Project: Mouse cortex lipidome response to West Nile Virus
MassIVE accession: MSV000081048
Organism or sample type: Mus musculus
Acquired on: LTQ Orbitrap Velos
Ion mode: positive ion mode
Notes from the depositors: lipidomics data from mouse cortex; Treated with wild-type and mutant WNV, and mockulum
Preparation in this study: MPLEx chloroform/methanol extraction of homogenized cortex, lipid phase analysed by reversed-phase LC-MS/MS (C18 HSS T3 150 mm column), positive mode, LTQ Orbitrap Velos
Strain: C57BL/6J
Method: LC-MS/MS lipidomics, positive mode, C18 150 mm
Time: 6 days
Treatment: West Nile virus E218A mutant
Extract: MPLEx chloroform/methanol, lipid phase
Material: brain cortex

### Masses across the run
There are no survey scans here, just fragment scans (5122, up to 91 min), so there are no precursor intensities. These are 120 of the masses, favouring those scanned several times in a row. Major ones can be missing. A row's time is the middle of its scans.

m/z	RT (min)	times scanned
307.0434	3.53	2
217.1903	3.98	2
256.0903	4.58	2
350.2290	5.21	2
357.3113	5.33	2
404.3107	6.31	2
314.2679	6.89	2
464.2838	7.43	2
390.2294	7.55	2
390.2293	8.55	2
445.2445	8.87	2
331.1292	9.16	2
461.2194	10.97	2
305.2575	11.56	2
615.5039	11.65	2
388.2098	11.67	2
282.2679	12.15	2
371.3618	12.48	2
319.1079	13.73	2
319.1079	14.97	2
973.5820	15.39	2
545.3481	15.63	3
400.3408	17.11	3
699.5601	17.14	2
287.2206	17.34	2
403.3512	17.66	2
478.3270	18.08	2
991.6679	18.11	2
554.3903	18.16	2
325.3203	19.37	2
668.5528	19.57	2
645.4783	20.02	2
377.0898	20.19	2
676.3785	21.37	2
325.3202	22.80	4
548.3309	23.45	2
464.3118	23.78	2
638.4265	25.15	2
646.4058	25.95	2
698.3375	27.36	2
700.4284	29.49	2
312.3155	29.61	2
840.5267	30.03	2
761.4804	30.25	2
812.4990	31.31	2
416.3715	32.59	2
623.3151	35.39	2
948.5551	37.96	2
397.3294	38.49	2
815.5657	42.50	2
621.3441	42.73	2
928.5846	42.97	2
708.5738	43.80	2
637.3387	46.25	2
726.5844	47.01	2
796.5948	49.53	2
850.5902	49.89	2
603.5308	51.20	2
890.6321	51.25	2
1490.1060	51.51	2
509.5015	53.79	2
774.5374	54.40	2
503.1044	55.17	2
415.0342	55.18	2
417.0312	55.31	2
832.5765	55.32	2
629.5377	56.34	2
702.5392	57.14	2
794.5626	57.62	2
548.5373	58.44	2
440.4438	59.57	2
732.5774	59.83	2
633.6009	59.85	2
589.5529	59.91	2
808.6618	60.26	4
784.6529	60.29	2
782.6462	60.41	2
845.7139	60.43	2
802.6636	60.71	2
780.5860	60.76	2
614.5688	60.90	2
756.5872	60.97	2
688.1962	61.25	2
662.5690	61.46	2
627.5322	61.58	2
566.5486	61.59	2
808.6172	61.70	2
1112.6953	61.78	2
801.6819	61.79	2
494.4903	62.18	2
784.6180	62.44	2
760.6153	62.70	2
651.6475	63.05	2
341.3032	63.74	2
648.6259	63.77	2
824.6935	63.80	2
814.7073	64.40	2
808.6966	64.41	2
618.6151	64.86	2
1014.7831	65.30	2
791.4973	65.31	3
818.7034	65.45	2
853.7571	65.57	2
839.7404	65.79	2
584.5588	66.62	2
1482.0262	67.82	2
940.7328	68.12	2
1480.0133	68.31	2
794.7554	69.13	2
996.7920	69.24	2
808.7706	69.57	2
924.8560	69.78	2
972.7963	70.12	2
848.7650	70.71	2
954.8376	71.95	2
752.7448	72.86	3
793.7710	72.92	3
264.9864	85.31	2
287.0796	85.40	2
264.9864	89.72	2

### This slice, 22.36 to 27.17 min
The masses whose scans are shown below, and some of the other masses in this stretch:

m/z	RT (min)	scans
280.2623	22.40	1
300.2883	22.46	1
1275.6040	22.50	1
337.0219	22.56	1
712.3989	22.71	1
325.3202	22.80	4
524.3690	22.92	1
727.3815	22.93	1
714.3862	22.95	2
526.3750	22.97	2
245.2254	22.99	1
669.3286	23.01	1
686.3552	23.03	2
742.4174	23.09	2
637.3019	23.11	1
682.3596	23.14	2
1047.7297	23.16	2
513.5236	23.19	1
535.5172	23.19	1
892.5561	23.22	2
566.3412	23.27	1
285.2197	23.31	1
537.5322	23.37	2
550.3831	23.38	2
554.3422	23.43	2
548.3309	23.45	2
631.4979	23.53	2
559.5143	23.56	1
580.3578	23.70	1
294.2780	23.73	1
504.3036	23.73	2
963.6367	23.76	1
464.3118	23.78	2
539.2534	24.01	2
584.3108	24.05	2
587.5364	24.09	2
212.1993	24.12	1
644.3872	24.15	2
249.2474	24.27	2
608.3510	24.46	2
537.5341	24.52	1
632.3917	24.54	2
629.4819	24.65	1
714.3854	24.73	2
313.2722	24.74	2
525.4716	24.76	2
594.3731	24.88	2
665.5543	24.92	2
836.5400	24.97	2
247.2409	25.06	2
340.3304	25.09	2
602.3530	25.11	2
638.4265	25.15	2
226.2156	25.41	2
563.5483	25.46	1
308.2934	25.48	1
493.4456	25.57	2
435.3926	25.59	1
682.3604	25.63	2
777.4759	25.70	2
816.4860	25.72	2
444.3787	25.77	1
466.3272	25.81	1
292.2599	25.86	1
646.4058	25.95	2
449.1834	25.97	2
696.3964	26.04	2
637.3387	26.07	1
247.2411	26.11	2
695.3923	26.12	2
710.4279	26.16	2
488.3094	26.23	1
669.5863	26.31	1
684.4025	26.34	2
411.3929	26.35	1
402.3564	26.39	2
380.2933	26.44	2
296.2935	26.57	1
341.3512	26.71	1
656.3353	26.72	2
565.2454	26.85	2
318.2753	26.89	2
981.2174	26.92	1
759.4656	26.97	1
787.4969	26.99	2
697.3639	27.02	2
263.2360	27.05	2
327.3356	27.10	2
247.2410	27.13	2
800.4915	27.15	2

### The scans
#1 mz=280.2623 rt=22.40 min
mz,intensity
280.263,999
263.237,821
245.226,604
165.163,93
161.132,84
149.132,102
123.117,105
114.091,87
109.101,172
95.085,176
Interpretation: Precursor loses NH3 to 263.237, H2O + NH3 to 245.226. C18H34NO+; most likely C18H33NO as [M+H]+. No structure assigned. Confidence 0.88.

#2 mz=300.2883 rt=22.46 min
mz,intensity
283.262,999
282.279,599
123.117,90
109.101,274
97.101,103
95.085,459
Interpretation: Precursor loses NH3 to 283.262, H2O to 282.279. Fragments: 283.262 C18H35O2+, 282.279 C18H36NO+, 95.085 C7H11+. Likely Palmitoylethanolamide, CCCCCCCCCCCCCCCC(=O)NCCO or a close isomer (C18H37NO2, [M+H]+). Confidence 0.74.

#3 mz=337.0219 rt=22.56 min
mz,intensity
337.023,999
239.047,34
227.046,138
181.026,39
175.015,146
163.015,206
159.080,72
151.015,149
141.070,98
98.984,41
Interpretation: Likely calcium adduct ion: CaC13H13O8+. Confidence 0.56.

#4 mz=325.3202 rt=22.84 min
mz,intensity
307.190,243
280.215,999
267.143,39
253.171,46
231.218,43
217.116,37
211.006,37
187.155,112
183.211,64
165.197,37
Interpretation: Ion formula probably C20H41N2O+. A better scan would help confirm this. Some main peaks are unassigned, so the spectrum may be mixed.

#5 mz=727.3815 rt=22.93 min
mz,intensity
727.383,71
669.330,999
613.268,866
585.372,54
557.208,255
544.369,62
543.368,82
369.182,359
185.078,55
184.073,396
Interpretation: No formula scored well. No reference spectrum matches.

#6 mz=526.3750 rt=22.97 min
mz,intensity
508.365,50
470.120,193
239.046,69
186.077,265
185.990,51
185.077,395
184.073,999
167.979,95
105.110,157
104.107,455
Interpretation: Ion formula probably C26H55NO7P+. What was isolated is the M+2 isotope of that ion. Confidence 0.78.

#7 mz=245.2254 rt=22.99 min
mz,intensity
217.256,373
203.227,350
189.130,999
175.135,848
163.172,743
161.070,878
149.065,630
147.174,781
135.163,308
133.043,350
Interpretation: Ion formula C18H29+; adduct and structure open. A better scan would help confirm this. Some main peaks are unassigned, so the spectrum may be mixed.

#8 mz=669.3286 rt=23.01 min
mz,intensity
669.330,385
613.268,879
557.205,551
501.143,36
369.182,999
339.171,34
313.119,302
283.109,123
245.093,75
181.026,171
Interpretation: Precursor loses C4H8 to 613.268. Formula candidates: C41H46N2NaO5+ 0.13. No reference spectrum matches.

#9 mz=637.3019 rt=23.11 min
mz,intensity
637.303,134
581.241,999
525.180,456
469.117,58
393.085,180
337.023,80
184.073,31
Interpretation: Precursor loses C4H8 to 581.241. Formula candidates: C27H50NaO15+ 0.72. The first would be C27H50O15 as [M+Na]+. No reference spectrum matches.

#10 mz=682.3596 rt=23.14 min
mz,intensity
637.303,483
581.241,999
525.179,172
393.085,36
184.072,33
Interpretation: Precursor loses C2H7N to 637.303. Formula candidates: C35H56NO10S+ 0.58; C31H56NO15+ 0.13. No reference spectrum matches.

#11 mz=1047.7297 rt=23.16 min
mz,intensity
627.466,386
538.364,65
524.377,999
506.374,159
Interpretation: Ion formula C52H109N2O14P2+; adduct and structure open. A better scan would help confirm this. Some main peaks are unassigned, so the spectrum may be mixed.

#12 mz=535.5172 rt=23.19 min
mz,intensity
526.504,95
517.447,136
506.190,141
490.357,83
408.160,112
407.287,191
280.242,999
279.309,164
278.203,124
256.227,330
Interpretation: Ion formula probably C34H67N2O2+. A better scan would help confirm this.

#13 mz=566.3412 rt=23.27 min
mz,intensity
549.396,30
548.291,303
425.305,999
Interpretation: Tentatively the lipid PE 22:1;O (C27H52NO9P, [M+H]+). A better scan would help confirm this. Confidence 0.67.

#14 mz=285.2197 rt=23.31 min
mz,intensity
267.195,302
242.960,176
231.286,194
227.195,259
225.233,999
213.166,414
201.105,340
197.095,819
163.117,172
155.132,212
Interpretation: Ion formula C20H29O+; adduct and structure open. A better scan would help confirm this. Some main peaks are unassigned, so the spectrum may be mixed.

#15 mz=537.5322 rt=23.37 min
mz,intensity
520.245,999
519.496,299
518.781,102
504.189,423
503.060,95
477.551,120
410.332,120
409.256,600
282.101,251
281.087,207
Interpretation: Ion formula probably C34H69N2O2+. A better scan would help confirm this. Some main peaks are unassigned, so the spectrum may be mixed.

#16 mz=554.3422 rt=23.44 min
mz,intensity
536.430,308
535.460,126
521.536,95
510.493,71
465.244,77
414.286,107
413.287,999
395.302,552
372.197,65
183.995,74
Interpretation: Tentatively the lipid PE 21:0;O (C26H52NO9P, [M+H]+). A better scan would help confirm this. Confidence 0.50.

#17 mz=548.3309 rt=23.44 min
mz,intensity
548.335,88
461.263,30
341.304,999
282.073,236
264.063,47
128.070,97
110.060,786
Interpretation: By mass alone: 128.070 C6H10NO2+, 110.060 C6H8NO+. Formula candidates: C29H46N3O7+ 0.36; C27H51NO8P+ 0.24. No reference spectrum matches.

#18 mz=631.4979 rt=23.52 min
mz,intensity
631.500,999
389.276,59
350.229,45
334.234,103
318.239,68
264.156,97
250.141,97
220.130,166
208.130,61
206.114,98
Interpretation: No formula scored well. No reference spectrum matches.

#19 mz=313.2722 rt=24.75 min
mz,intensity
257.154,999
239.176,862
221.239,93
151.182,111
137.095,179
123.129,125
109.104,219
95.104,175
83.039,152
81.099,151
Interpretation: Ion formula probably C19H37O3+.

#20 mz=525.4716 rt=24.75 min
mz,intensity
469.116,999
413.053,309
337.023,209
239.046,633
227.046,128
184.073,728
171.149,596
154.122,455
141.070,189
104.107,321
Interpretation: By mass alone: 171.149 C9H19N2O+, 141.070 C11H9+, 104.107 C5H14NO+. Commonly read as 104.107 (choline), though other structures fit. No formula scored well. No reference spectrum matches.

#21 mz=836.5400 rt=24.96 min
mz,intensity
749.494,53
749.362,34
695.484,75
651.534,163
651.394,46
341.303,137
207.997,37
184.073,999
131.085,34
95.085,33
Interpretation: Likely the lipid PS 40:6 (C46H78NO10P, [M+H]+). Confidence 0.90.

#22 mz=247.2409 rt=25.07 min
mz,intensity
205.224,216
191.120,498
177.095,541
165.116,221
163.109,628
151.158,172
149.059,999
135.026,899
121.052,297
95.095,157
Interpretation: Ion formula C18H31+; adduct and structure open. A better scan would help confirm this. Some main peaks are unassigned, so the spectrum may be mixed.

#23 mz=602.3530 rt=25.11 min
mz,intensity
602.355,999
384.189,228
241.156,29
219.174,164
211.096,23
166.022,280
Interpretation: Fragments: 384.189 C19H27N3NaO4+, 241.156 C15H22NaO+, 219.174 C15H23O+, 211.096 C11H15O4+, 166.022 C4H5N3NaO3+. Likely Cn1c(=O)n(Cc2cc(C(C)(C)C)c(O)c(C(C)(C)C)c2)c(=O)n(Cc2cc(C(C)(C)C)c(O)c(C(C)(C)C)c2)c1=O (C34H49N3O5, [M+Na]+). Confidence 0.77.
Chance of each structure for C34H49N3O5 [M+Na]+:
Cn1c(=O)n(Cc2cc(C(C)(C)C)c(O)c(C(C)(C)C)c2)c(=O)n(Cc2cc(C(C)(C)C)c(O)c(C(C)(C)C)c2)c1=O (77%)
none of these (23%)

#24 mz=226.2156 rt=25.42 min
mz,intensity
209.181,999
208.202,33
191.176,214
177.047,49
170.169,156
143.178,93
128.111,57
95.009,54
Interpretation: Ion formula C14H28NO+; adduct and structure open. A better scan would help confirm this. Some main peaks are unassigned, so the spectrum may be mixed.

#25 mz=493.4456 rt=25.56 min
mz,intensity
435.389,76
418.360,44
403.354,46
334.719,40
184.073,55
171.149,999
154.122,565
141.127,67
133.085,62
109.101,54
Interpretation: By mass alone: 154.122 C9H16NO+, 109.101 C8H13+. Formula candidates: C29H57N4O2+ 0.09. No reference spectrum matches.

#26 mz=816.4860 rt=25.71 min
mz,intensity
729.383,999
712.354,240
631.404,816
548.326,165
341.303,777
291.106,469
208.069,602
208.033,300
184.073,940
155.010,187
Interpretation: No formula scored well. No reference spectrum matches.

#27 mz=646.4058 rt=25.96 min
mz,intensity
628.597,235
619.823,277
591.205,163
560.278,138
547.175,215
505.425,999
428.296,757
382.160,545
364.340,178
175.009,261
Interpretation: Ion formula probably C33H61NO9P+. A better scan would help confirm this.

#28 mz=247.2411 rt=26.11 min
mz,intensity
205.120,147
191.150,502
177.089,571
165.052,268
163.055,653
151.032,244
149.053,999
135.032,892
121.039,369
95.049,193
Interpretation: Ion formula C18H31+; adduct and structure open. A better scan would help confirm this. Some main peaks are unassigned, so the spectrum may be mixed.

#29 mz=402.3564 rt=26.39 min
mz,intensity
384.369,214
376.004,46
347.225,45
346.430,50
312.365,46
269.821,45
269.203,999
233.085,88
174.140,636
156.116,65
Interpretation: Ion formula C23H48NO4+; adduct and structure open. A better scan would help confirm this.

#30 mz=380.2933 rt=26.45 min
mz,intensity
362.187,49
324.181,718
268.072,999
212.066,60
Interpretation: Ion formula C26H38NO+; adduct and structure open. A better scan would help confirm this.

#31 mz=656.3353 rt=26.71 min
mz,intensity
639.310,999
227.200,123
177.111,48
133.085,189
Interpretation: Precursor loses NH3 to 639.310. Formula candidates: C34H51NNaO10+ 0.14. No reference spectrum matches.

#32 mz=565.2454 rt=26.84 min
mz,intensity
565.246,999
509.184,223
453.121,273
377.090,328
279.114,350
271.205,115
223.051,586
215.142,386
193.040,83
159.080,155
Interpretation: Precursor loses C4H8 to 509.184. Ion formula probably C29H43O7P2+. Confidence 0.58.

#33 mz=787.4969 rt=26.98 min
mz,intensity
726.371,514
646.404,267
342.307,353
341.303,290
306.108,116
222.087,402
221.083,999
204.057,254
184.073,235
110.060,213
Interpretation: By mass alone: 110.060 C6H8NO+. No formula scored well. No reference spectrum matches.

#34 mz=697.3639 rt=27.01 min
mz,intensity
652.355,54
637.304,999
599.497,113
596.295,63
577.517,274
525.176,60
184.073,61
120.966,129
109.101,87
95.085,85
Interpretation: By mass alone: 109.101 C8H13+, 95.085 C7H11+. No formula scored well. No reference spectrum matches.

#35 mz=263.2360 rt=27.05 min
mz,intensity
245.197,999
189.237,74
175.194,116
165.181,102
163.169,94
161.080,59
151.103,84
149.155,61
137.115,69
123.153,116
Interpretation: Ion formula C18H31O+; adduct and structure open. A better scan would help confirm this. Some main peaks are unassigned, so the spectrum may be mixed.

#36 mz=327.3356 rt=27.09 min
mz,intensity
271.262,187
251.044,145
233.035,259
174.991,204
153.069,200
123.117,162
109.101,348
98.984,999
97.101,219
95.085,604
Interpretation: By mass alone: 123.117 C9H15+, 109.101 C8H13+, 97.101 C7H13+, 95.085 C7H11+. No formula scored well. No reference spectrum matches.

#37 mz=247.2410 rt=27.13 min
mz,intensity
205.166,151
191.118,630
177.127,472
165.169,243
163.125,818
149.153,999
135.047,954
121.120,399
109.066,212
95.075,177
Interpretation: Ion formula C18H31+; adduct and structure open. A better scan would help confirm this. Some main peaks are unassigned, so the spectrum may be mixed.

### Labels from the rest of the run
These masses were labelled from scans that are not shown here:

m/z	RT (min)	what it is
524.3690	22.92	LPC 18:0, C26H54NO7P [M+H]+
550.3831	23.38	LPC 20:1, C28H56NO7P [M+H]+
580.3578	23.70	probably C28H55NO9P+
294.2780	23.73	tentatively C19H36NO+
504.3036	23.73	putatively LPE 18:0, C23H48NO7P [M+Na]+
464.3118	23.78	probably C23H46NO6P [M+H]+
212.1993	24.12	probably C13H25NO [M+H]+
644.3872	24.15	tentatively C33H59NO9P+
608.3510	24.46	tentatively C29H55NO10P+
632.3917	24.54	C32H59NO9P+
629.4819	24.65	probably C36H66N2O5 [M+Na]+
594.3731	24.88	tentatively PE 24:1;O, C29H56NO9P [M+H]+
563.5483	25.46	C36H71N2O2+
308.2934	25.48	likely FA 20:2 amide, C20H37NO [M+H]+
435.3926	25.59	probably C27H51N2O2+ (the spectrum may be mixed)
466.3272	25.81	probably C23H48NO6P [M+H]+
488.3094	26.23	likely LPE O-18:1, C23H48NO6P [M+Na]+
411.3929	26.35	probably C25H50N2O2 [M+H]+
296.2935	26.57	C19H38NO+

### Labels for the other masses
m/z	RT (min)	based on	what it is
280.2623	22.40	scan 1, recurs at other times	probably C18H33NO [M+H]+ (perhaps background, or a peak's tail)
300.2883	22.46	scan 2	likely Palmitoylethanolamide or an isomer, C18H37NO2 [M+H]+
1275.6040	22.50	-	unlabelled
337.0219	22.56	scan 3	probably a calcium adduct ion
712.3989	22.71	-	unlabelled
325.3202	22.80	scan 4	tentatively C20H41N2O+ (the spectrum may be mixed)
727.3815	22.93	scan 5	unlabelled
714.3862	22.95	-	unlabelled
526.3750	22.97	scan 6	perhaps an isotope peak of C26H55NO7P+
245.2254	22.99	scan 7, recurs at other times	probably C18H29+ (the spectrum may be mixed) (perhaps background, or a peak's tail)
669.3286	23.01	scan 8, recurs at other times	unlabelled (perhaps background, or a peak's tail)
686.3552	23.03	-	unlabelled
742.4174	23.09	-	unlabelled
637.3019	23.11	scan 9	unlabelled
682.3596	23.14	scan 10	unlabelled
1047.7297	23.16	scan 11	probably C52H109N2O14P2+ (the spectrum may be mixed)
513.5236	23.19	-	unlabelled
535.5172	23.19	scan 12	tentatively C34H67N2O2+
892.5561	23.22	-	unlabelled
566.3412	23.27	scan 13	tentatively PE 22:1;O, C27H52NO9P [M+H]+
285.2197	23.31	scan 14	probably C20H29O+ (the spectrum may be mixed)
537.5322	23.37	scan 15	tentatively C34H69N2O2+ (the spectrum may be mixed)
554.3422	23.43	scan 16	tentatively PE 21:0;O, C26H52NO9P [M+H]+
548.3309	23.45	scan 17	unlabelled
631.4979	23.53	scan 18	unlabelled
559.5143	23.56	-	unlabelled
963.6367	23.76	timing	probably [2M+H]+ of the molecule that gives 504.3036 (putatively LPE 18:0)
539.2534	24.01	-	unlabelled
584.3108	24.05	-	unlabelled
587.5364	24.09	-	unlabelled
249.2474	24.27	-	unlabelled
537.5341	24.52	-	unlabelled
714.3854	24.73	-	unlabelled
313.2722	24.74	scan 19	tentatively C19H37O3+
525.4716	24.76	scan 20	unlabelled
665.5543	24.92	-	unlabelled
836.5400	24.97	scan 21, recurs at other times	likely PS 40:6, C46H78NO10P [M+H]+ (perhaps background, or a peak's tail)
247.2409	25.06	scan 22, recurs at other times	probably C18H31+ (the spectrum may be mixed) (perhaps background, or a peak's tail)
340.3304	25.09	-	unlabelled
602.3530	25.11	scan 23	likely Cn1c(=O)n(Cc2cc(C(C)(C)C)c(O)c(C(C)(C)C)c2)c(=O)n(Cc2cc(C(C)(C)C)c(O)c(C(C)(C)C)c2)c1=O, C34H49N3O5 [M+Na]+, usually a lab contaminant
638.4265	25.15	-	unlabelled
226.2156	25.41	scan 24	probably C14H28NO+ (the spectrum may be mixed)
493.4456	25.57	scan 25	unlabelled
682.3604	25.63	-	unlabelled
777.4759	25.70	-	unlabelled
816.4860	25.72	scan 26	unlabelled
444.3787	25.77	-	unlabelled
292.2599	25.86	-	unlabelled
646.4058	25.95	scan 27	tentatively C33H61NO9P+
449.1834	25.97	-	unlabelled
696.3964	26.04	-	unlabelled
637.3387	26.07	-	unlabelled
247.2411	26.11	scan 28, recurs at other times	probably C18H31+ (the spectrum may be mixed) (perhaps background, or a peak's tail)
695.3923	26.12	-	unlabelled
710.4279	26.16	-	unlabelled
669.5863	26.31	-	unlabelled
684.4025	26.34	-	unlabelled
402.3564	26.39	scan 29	probably C23H48NO4+
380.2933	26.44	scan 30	probably C26H38NO+
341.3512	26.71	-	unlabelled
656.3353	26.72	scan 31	unlabelled
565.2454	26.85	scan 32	tentatively C29H43O7P2+
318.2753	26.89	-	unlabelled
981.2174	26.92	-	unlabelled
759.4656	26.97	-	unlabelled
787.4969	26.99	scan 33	unlabelled
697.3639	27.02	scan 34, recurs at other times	unlabelled (perhaps background, or a peak's tail)
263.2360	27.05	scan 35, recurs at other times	probably C18H31O+ (the spectrum may be mixed) (perhaps background, or a peak's tail)
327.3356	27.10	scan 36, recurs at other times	unlabelled (perhaps background, or a peak's tail)
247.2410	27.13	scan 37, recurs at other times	probably C18H31+ (the spectrum may be mixed) (perhaps background, or a peak's tail)
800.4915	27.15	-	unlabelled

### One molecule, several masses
- At 23.73 min, 2 masses probably come from one molecule, putatively LPE 18:0 (C23H48NO7P): 504.3036 [M+Na]+ and 963.6367 [2M+H]+.